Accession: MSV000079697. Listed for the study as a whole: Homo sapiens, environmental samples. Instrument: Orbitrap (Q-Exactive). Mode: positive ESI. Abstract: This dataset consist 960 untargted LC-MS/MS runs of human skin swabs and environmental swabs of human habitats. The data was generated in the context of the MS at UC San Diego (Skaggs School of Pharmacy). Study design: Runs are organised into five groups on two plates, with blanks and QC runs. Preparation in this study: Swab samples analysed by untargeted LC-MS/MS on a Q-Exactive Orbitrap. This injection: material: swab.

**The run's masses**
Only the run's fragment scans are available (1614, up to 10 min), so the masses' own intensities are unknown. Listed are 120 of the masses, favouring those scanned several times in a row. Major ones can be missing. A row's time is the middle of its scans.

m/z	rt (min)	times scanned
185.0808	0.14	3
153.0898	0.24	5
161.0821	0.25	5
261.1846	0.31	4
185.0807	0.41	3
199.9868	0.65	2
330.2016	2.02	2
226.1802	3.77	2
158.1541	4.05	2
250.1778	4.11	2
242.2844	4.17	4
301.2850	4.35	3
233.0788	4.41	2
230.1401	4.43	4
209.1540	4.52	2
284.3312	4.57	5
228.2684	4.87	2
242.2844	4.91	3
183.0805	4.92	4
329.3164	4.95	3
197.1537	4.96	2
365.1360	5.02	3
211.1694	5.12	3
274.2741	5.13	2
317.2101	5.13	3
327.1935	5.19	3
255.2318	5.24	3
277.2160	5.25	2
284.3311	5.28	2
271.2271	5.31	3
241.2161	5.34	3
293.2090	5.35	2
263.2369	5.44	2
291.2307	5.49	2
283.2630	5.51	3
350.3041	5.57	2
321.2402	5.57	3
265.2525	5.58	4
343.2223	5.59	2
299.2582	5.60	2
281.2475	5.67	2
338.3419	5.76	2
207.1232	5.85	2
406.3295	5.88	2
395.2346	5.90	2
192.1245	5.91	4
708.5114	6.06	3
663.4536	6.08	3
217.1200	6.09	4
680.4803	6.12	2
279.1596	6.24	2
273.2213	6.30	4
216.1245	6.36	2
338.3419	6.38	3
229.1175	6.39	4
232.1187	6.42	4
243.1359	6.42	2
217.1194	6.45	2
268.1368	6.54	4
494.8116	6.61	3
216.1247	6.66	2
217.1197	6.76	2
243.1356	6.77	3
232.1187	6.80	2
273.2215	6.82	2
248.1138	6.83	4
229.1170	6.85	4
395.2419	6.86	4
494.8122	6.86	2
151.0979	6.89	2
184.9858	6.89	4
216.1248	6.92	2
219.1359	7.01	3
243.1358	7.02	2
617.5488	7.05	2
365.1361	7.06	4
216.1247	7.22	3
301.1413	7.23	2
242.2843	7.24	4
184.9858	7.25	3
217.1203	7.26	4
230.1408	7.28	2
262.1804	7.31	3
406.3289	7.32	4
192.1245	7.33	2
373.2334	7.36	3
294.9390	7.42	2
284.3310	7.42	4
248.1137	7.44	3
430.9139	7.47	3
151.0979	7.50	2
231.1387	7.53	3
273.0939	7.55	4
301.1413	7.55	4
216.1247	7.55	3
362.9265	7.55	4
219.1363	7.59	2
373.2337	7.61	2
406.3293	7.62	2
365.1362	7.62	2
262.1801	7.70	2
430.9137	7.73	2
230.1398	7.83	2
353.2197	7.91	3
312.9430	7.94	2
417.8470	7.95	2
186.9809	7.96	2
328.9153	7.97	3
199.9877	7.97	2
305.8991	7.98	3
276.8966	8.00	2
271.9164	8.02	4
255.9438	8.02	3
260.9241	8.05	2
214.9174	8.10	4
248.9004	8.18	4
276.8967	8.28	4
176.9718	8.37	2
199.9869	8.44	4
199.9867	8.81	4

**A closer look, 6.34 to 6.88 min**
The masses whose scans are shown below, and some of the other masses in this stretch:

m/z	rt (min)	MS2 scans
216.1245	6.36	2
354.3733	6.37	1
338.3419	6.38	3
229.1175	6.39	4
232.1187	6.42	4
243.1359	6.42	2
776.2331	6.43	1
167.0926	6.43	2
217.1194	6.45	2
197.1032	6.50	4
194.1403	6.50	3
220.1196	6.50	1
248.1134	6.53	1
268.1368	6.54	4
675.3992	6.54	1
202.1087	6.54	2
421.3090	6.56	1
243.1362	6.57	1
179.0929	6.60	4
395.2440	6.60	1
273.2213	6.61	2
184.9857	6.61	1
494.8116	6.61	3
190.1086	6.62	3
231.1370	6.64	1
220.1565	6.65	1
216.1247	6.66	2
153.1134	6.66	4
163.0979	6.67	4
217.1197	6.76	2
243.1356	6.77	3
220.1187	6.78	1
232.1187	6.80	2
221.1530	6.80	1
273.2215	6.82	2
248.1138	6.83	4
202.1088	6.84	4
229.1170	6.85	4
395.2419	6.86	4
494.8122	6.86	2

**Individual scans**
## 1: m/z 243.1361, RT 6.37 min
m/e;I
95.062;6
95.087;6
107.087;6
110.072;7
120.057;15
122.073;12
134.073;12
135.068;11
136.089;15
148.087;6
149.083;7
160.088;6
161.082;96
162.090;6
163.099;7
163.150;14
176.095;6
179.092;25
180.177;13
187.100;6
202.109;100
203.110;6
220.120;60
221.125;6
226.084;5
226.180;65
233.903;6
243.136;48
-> Ion formula C12H15N6+; adduct and structure open. This ion alone may not settle the call. Confidence 0.95.
Peak formulas, by exact mass: 95.062: C5H7N2+ | 95.087: C7H11+ | 110.072: C5H8N3+ | 120.057: C6H6N3+ | 122.073: C6H8N3+ | 135.068: C6H7N4+ | 148.087: C8H10N3+ loss of C4H5N3 | 149.083: C7H9N4+ loss of C5H6N2 | 160.088: C9H10N3+ loss of C3H5N3 | 161.082: C8H9N4+ loss of C4H6N2 | 163.099: C8H11N4+ loss of C4H4N2 | 176.095: C8H10N5+ loss of C4H5N | 187.100: C10H11N4+ loss of C2H4N2 | 202.109: C10H12N5+ loss of C2H3N | 243.136: precursor

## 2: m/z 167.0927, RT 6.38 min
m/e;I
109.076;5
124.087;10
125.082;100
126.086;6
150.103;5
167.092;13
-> C7H11N4O+; most likely C7H10N4O as [M+H]+. No structure assigned. Confidence 0.95. Class: Organonitrogen compounds.
Chance of each structure for C7H10N4O [M+H]+: CC(=O)Nc1nc(C)nc(C)n1 (in silico), p=0.06 | CC(=O)Nc1nnc(C)c(C)n1 (in silico), p=0.05 | N-[6-(methylamino)pyrimidin-4-yl]acetamide, CNc1cc(NC(C)=O)ncn1, p=0.04 | not listed, p=0.85
Peak formulas, by exact mass: 109.076: C6H9N2+ loss of CH2N2O | 124.087: C6H10N3+ loss of HNCO | 125.082: C5H9N4+ loss of C2H2O | 167.092: precursor

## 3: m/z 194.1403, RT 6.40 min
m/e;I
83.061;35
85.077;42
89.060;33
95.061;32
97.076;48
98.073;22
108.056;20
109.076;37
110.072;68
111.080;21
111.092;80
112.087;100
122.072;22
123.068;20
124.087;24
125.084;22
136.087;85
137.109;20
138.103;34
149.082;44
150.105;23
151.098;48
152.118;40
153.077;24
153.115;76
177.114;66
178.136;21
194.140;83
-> Ion formula C9H16N5+; adduct and structure open. Confidence 1.00.
Peak formulas, by exact mass: 83.061: C4H7N2+ | 85.077: C4H9N2+ | 95.061: C5H7N2+ loss of C4H9N3 | 97.076: C5H9N2+ loss of C4H7N3 | 108.056: C5H6N3+ loss of C4H10N2 | 109.076: C6H9N2+ loss of C3H7N3 | 110.072: C5H8N3+ loss of C4H8N2 | 111.092: C6H11N2+ loss of C3H5N3 | 112.087: C5H10N3+ loss of C4H6N2 | 122.072: C6H8N3+ loss of C3H8N2 | 123.068: C5H7N4+ loss of C4H9N | 124.087: C6H10N3+ loss of C3H6N2 | 125.084: C5H9N4+ loss of C4H7N | 136.087: C7H10N3+ loss of C2H6N2 | 138.103: C7H12N3+ loss of C2H4N2 | 149.082: C7H9N4+ loss of C2H7N | 152.118: C8H14N3+ loss of CH2N2 | 194.140: precursor

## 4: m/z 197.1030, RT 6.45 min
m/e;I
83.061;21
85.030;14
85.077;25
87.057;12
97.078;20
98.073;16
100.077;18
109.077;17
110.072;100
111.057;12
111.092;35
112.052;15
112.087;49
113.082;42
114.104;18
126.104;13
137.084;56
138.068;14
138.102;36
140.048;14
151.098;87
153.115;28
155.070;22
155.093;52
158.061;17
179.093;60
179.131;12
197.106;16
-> C8H13N4O2+; most likely C8H12N4O2 as [M+H]+. No structure assigned. Confidence 0.84.
Chance of each structure for C8H12N4O2 [M+H]+: 2-acetamido-3-(1H-imidazol-5-yl)propanamide, CC(=O)NC(Cc1cnc[nH]1)C(N)=O, p=0.09 | N-acetyl-2-amino-3-(1H-imidazol-5-yl)propanamide, CC(=O)NC(=O)C(N)Cc1cnc[nH]1, p=0.06 | CC(=N)NC(Cc1cnc[nH]1)C(=O)O (in silico), p=0.03 | not listed, p=0.82
Peak formulas, by exact mass: 83.061: C4H7N2+ | 85.030: C4H5O2+ | 85.077: C4H9N2+ | 100.077: C5H10NO+ loss of C3H3N3O | 109.077: C6H9N2+ loss of C2H4N2O2 | 110.072: C5H8N3+ loss of C3H5NO2 | 111.057: C5H7N2O+ loss of C3H6N2O | 111.092: C6H11N2+ loss of C2H2N2O2 | 112.052: C4H6N3O+ loss of C4H7NO | 112.087: C5H10N3+ loss of C3H3NO2 | 113.082: C4H9N4+ loss of C4H4O2 | 126.104: C6H12N3+ loss of C2HNO2 | 138.102: C7H12N3+ loss of CHNO2 | 151.098: C7H11N4+ loss of CH2O2 | 155.070: C6H9N3O2+• | 155.093: C6H11N4O+ loss of C2H2O | 179.093: C8H11N4O+ loss of H2O | 197.106: precursor

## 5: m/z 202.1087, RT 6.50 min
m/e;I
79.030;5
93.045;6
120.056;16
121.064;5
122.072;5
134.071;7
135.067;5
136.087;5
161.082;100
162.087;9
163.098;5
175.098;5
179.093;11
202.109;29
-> Ion formula C10H12N5+; adduct and structure open. Confidence 0.99.
Peak formulas, by exact mass: 79.030: C4H3N2+ | 93.045: C5H5N2+ | 120.056: C6H6N3+ loss of C4H6N2 | 122.072: C6H8N3+ loss of C4H4N2 | 134.071: C7H8N3+ loss of C3H4N2 | 135.067: C6H7N4+ loss of C4H5N | 136.087: C7H10N3+ loss of C3H2N2 | 161.082: C8H9N4+ loss of C2H3N | 163.098: C8H11N4+ loss of C2HN | 175.098: C9H11N4+ loss of HCN | 202.109: precursor

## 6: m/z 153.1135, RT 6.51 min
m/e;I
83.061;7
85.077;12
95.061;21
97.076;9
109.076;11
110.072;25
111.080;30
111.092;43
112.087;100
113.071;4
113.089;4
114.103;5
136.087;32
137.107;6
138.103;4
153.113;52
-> Ion formula C7H13N4+; adduct and structure open. Confidence 1.00.
Peak formulas, by exact mass: 83.061: C4H7N2+ loss of C3H6N2 | 85.077: C4H9N2+ loss of C3H4N2 | 95.061: C5H7N2+ loss of C2H6N2 | 97.076: C5H9N2+ loss of C2H4N2 | 109.076: C6H9N2+ loss of CH4N2 | 110.072: C5H8N3+ loss of C2H5N | 111.092: C6H11N2+ loss of CH2N2 | 112.087: C5H10N3+ loss of C2H3N | 114.103: C5H12N3+ loss of C2HN | 136.087: C7H10N3+ loss of NH3 | 153.113: precursor

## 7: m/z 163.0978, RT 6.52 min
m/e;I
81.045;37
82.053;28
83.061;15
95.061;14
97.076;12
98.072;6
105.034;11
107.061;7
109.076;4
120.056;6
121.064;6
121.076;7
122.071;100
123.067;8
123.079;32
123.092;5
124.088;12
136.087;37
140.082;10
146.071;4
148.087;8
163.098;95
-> Ion formula C8H11N4+; adduct and structure open. Confidence 1.00.
Peak formulas, by exact mass: 81.045: C4H5N2+ loss of C4H6N2 | 83.061: C4H7N2+ loss of C4H4N2 | 95.061: C5H7N2+ loss of C3H4N2 | 97.076: C5H9N2+ loss of C3H2N2 | 98.072: C4H8N3+ loss of C4H3N | 107.061: C6H7N2+ loss of C2H4N2 | 109.076: C6H9N2+ loss of C2H2N2 | 120.056: C6H6N3+ loss of C2H5N | 121.076: C7H9N2+ loss of CH2N2 | 122.071: C6H8N3+ loss of C2H3N | 123.067: C5H7N4+ loss of C3H4 | 123.079: C6H9N3+• | 123.092: C7H11N2+ loss of CN2 | 124.088: C6H10N3+ loss of C2HN | 136.087: C7H10N3+ loss of HCN | 146.071: C8H8N3+ loss of NH3 | 163.098: precursor

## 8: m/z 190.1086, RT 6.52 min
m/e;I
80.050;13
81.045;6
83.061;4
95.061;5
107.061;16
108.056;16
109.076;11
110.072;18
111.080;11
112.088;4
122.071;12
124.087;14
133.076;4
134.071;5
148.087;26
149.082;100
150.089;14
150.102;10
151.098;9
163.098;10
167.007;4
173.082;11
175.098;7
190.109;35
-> Ion formula C9H12N5+; adduct and structure open. Confidence 0.97.
Peak formulas, by exact mass: 80.050: C5H6N+ | 81.045: C4H5N2+ | 83.061: C4H7N2+ | 95.061: C5H7N2+ loss of C4H5N3 | 107.061: C6H7N2+ loss of C3H5N3 | 108.056: C5H6N3+ loss of C4H6N2 | 109.076: C6H9N2+ loss of C3H3N3 | 110.072: C5H8N3+ loss of C4H4N2 | 112.088: C5H10N3+ loss of C4H2N2 | 122.071: C6H8N3+ loss of C3H4N2 | 124.087: C6H10N3+ loss of C3H2N2 | 133.076: C8H9N2+ loss of CH3N3 | 134.071: C7H8N3+ loss of C2H4N2 | 148.087: C8H10N3+ loss of CH2N2 | 149.082: C7H9N4+ loss of C2H3N | 150.102: C8H12N3+ loss of CN2 | 151.098: C7H11N4+ loss of C2HN | 173.082: C9H9N4+ loss of NH3 | 190.109: precursor

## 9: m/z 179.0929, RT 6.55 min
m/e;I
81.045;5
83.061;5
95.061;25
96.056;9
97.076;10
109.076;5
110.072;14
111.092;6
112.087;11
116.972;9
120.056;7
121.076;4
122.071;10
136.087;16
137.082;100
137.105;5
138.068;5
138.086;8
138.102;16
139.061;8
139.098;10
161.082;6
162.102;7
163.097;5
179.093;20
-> Ion formula C8H11N4O+; adduct and structure open. Confidence 0.96.
Peak formulas, by exact mass: 81.045: C4H5N2+ loss of C4H6N2O | 83.061: C4H7N2+ loss of C4H4N2O | 95.061: C5H7N2+ loss of C3H4N2O | 96.056: C4H6N3+ loss of C4H5NO | 97.076: C5H9N2+ loss of C3H2N2O | 109.076: C6H9N2+ loss of C2H2N2O | 110.072: C5H8N3+ loss of C3H3NO | 111.092: C6H11N2+ loss of C2N2O | 112.087: C5H10N3+ loss of C3HNO | 120.056: C6H6N3+ loss of C2H5NO | 121.076: C7H9N2+ loss of CH2N2O | 122.071: C6H8N3+ loss of C2H3NO | 136.087: C7H10N3+ loss of HNCO | 137.082: C6H9N4+ loss of C2H2O | 138.068: C6H8N3O+ loss of C2H3N | 139.061: C5H7N4O+ loss of C3H4 | 161.082: C8H9N4+ loss of H2O | 179.093: precursor

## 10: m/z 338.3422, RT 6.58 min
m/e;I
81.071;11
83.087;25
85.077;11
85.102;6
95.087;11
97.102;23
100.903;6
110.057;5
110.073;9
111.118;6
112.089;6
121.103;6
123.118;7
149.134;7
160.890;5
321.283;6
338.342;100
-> Ion formula C22H44NO+; adduct and structure open. Confidence 1.00. Class: Fatty Acyls.
Peak formulas, by exact mass: 81.071: C6H9+ | 83.087: C6H11+ | 85.102: C6H13+ | 95.087: C7H11+ | 97.102: C7H13+ | 111.118: C8H15+ | 121.103: C9H13+ | 123.118: C9H15+ | 149.134: C11H17+ | 338.342: precursor

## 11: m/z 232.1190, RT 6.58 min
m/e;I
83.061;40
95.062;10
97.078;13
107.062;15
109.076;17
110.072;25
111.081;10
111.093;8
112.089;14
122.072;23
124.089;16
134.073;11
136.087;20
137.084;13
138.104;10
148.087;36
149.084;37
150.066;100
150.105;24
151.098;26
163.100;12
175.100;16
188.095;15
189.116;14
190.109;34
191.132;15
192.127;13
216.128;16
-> Ion formula C11H14N5O+; adduct and structure open. This ion alone may not settle the call. Confidence 0.91.
Peak formulas, by exact mass: 83.061: C4H7N2+ | 95.062: C5H7N2+ | 107.062: C6H7N2+ | 109.076: C6H9N2+ | 110.072: C5H8N3+ | 111.081: C7H11O+ | 111.093: C6H11N2+ | 122.072: C6H8N3+ | 136.087: C7H10N3+ loss of C4H4N2O | 148.087: C8H10N3+ loss of C3H4N2O | 149.084: C9H11NO+• | 150.066: C7H8N3O+ loss of C4H6N2 | 151.098: C7H11N4+ loss of C4H3NO | 190.109: C9H12N5+ loss of C2H2O

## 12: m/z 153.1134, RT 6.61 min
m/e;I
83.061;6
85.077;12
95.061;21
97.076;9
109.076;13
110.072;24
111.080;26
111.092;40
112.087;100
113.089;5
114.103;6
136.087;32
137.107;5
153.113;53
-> Ion formula C7H13N4+; adduct and structure open. Confidence 1.00.
Peak formulas, by exact mass: 83.061: C4H7N2+ loss of C3H6N2 | 85.077: C4H9N2+ loss of C3H4N2 | 95.061: C5H7N2+ loss of C2H6N2 | 97.076: C5H9N2+ loss of C2H4N2 | 109.076: C6H9N2+ loss of CH4N2 | 110.072: C5H8N3+ loss of C2H5N | 111.092: C6H11N2+ loss of CH2N2 | 112.087: C5H10N3+ loss of C2H3N | 114.103: C5H12N3+ loss of C2HN | 136.087: C7H10N3+ loss of NH3 | 153.113: precursor

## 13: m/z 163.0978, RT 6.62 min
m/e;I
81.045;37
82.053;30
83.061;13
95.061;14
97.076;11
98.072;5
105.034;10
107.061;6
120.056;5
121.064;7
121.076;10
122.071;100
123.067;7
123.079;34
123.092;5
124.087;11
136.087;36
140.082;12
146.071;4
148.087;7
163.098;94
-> Ion formula C8H11N4+; adduct and structure open. Confidence 1.00.
Peak formulas, by exact mass: 81.045: C4H5N2+ loss of C4H6N2 | 83.061: C4H7N2+ loss of C4H4N2 | 95.061: C5H7N2+ loss of C3H4N2 | 97.076: C5H9N2+ loss of C3H2N2 | 98.072: C4H8N3+ loss of C4H3N | 107.061: C6H7N2+ loss of C2H4N2 | 120.056: C6H6N3+ loss of C2H5N | 121.076: C7H9N2+ loss of CH2N2 | 122.071: C6H8N3+ loss of C2H3N | 123.067: C5H7N4+ loss of C3H4 | 123.079: C6H9N3+• | 123.092: C7H11N2+ loss of CN2 | 124.087: C6H10N3+ loss of C2HN | 136.087: C7H10N3+ loss of HCN | 146.071: C8H8N3+ loss of NH3 | 163.098: precursor

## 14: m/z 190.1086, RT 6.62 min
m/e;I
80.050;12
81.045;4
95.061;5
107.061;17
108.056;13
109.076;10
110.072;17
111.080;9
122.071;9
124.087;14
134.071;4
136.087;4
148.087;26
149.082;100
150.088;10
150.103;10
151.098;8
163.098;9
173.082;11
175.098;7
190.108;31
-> Ion formula C9H12N5+; adduct and structure open. Confidence 0.97.
Peak formulas, by exact mass: 80.050: C5H6N+ | 81.045: C4H5N2+ | 95.061: C5H7N2+ loss of C4H5N3 | 107.061: C6H7N2+ loss of C3H5N3 | 108.056: C5H6N3+ loss of C4H6N2 | 109.076: C6H9N2+ loss of C3H3N3 | 110.072: C5H8N3+ loss of C4H4N2 | 122.071: C6H8N3+ loss of C3H4N2 | 124.087: C6H10N3+ loss of C3H2N2 | 134.071: C7H8N3+ loss of C2H4N2 | 136.087: C7H10N3+ loss of C2H2N2 | 148.087: C8H10N3+ loss of CH2N2 | 149.082: C7H9N4+ loss of C2H3N | 150.103: C8H12N3+ loss of CN2 | 151.098: C7H11N4+ loss of C2HN | 163.098: C8H11N4+ loss of HCN | 173.082: C9H9N4+ loss of NH3 | 190.108: precursor

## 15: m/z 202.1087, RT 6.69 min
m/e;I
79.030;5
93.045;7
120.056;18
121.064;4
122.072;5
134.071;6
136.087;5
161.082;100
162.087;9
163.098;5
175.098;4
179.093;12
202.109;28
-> Ion formula C10H12N5+; adduct and structure open. Confidence 0.99.
Peak formulas, by exact mass: 79.030: C4H3N2+ | 93.045: C5H5N2+ | 120.056: C6H6N3+ loss of C4H6N2 | 122.072: C6H8N3+ loss of C4H4N2 | 134.071: C7H8N3+ loss of C3H4N2 | 136.087: C7H10N3+ loss of C3H2N2 | 161.082: C8H9N4+ loss of C2H3N | 163.098: C8H11N4+ loss of C2HN | 175.098: C9H11N4+ loss of HCN | 202.109: precursor

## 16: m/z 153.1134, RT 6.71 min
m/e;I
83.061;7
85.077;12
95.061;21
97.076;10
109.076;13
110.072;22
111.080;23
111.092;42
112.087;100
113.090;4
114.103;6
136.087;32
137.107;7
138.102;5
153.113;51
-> Ion formula C7H13N4+; adduct and structure open. Confidence 1.00.
Peak formulas, by exact mass: 83.061: C4H7N2+ loss of C3H6N2 | 85.077: C4H9N2+ loss of C3H4N2 | 95.061: C5H7N2+ loss of C2H6N2 | 97.076: C5H9N2+ loss of C2H4N2 | 109.076: C6H9N2+ loss of CH4N2 | 110.072: C5H8N3+ loss of C2H5N | 111.092: C6H11N2+ loss of CH2N2 | 112.087: C5H10N3+ loss of C2H3N | 114.103: C5H12N3+ loss of C2HN | 136.087: C7H10N3+ loss of NH3 | 153.113: precursor

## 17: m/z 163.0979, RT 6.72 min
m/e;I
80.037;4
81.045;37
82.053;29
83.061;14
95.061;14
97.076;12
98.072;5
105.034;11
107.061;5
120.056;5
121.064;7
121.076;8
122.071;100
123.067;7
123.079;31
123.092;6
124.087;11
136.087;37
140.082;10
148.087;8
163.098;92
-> Ion formula C8H11N4+; adduct and structure open. Confidence 1.00.
Peak formulas, by exact mass: 81.045: C4H5N2+ loss of C4H6N2 | 83.061: C4H7N2+ loss of C4H4N2 | 95.061: C5H7N2+ loss of C3H4N2 | 97.076: C5H9N2+ loss of C3H2N2 | 98.072: C4H8N3+ loss of C4H3N | 107.061: C6H7N2+ loss of C2H4N2 | 120.056: C6H6N3+ loss of C2H5N | 121.076: C7H9N2+ loss of CH2N2 | 122.071: C6H8N3+ loss of C2H3N | 123.067: C5H7N4+ loss of C3H4 | 123.079: C6H9N3+• | 123.092: C7H11N2+ loss of CN2 | 124.087: C6H10N3+ loss of C2HN | 136.087: C7H10N3+ loss of HCN | 163.098: precursor

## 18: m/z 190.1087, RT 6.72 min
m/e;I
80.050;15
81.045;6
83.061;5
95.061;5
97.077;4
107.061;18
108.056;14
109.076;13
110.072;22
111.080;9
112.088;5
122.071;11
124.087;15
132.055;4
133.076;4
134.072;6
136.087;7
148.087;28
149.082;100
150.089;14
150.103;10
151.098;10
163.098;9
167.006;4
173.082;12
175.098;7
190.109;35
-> Ion formula C9H12N5+; adduct and structure open. Confidence 0.97.
Peak formulas, by exact mass: 80.050: C5H6N+ | 81.045: C4H5N2+ | 83.061: C4H7N2+ | 95.061: C5H7N2+ loss of C4H5N3 | 97.077: C5H9N2+ loss of C4H3N3 | 107.061: C6H7N2+ loss of C3H5N3 | 108.056: C5H6N3+ loss of C4H6N2 | 109.076: C6H9N2+ loss of C3H3N3 | 110.072: C5H8N3+ loss of C4H4N2 | 112.088: C5H10N3+ loss of C4H2N2 | 122.071: C6H8N3+ loss of C3H4N2 | 124.087: C6H10N3+ loss of C3H2N2 | 132.055: C7H6N3+ loss of C2H6N2 | 133.076: C8H9N2+ loss of CH3N3 | 134.072: C7H8N3+ loss of C2H4N2 | 136.087: C7H10N3+ loss of C2H2N2 | 148.087: C8H10N3+ loss of CH2N2 | 149.082: C7H9N4+ loss of C2H3N | 150.103: C8H12N3+ loss of CN2 | 151.098: C7H11N4+ loss of C2HN | 163.098: C8H11N4+ loss of HCN | 173.082: C9H9N4+ loss of NH3 | 190.109: precursor

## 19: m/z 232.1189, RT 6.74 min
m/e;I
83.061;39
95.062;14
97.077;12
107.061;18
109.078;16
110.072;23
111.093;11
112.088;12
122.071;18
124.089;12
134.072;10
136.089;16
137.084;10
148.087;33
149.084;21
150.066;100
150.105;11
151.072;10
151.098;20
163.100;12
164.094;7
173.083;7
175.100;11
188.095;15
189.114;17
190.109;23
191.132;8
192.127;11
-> Ion formula C11H14N5O+; adduct and structure open. This ion alone may not settle the call. Confidence 0.91.
Peak formulas, by exact mass: 83.061: C4H7N2+ | 107.061: C6H7N2+ | 110.072: C5H8N3+ | 122.071: C6H8N3+ | 134.072: C7H8N3+ loss of C4H6N2O | 148.087: C8H10N3+ loss of C3H4N2O | 149.084: C9H11NO+• | 150.066: C7H8N3O+ loss of C4H6N2 | 151.098: C7H11N4+ loss of C4H3NO | 164.094: C7H10N5+ loss of C4H4O | 173.083: C9H9N4+ loss of C2H5NO | 189.114: C10H13N4+ loss of HNCO | 190.109: C9H12N5+ loss of C2H2O

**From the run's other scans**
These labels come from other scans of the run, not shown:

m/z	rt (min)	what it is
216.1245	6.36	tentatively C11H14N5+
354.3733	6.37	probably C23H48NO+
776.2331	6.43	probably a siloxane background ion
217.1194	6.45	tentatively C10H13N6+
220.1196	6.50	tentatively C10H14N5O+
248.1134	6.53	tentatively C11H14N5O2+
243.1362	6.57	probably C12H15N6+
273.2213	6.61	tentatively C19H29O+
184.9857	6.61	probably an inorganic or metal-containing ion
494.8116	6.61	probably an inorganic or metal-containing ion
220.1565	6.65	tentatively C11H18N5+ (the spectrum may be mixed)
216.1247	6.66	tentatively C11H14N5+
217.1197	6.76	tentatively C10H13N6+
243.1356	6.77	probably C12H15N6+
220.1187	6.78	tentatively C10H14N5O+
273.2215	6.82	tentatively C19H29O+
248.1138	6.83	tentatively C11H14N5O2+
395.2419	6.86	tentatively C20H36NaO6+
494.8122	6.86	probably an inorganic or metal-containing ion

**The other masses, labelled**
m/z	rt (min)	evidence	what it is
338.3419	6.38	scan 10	C22H44NO+
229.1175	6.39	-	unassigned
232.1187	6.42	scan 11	probably C11H14N5O+
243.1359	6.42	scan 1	probably C12H15N6+
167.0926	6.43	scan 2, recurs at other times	probably C7H10N4O [M+H]+ (perhaps background, or a peak's tail)
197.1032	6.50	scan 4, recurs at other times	probably C8H12N4O2 [M+H]+ (perhaps background, or a peak's tail)
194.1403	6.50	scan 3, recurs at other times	C9H16N5+ (perhaps background, or a peak's tail)
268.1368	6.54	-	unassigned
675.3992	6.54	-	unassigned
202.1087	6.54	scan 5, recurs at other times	C10H12N5+ (perhaps background, or a peak's tail)
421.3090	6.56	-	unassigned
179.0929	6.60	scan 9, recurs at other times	C8H11N4O+ (perhaps background, or a peak's tail)
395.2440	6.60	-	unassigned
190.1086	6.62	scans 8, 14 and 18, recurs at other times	C9H12N5+ (perhaps background, or a peak's tail)
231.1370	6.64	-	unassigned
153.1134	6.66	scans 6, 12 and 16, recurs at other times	C7H13N4+ (perhaps background, or a peak's tail)
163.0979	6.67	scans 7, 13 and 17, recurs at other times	C8H11N4+ (perhaps background, or a peak's tail)
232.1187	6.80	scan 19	probably C11H14N5O+
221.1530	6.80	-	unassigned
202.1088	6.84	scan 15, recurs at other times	C10H12N5+ (perhaps background, or a peak's tail)
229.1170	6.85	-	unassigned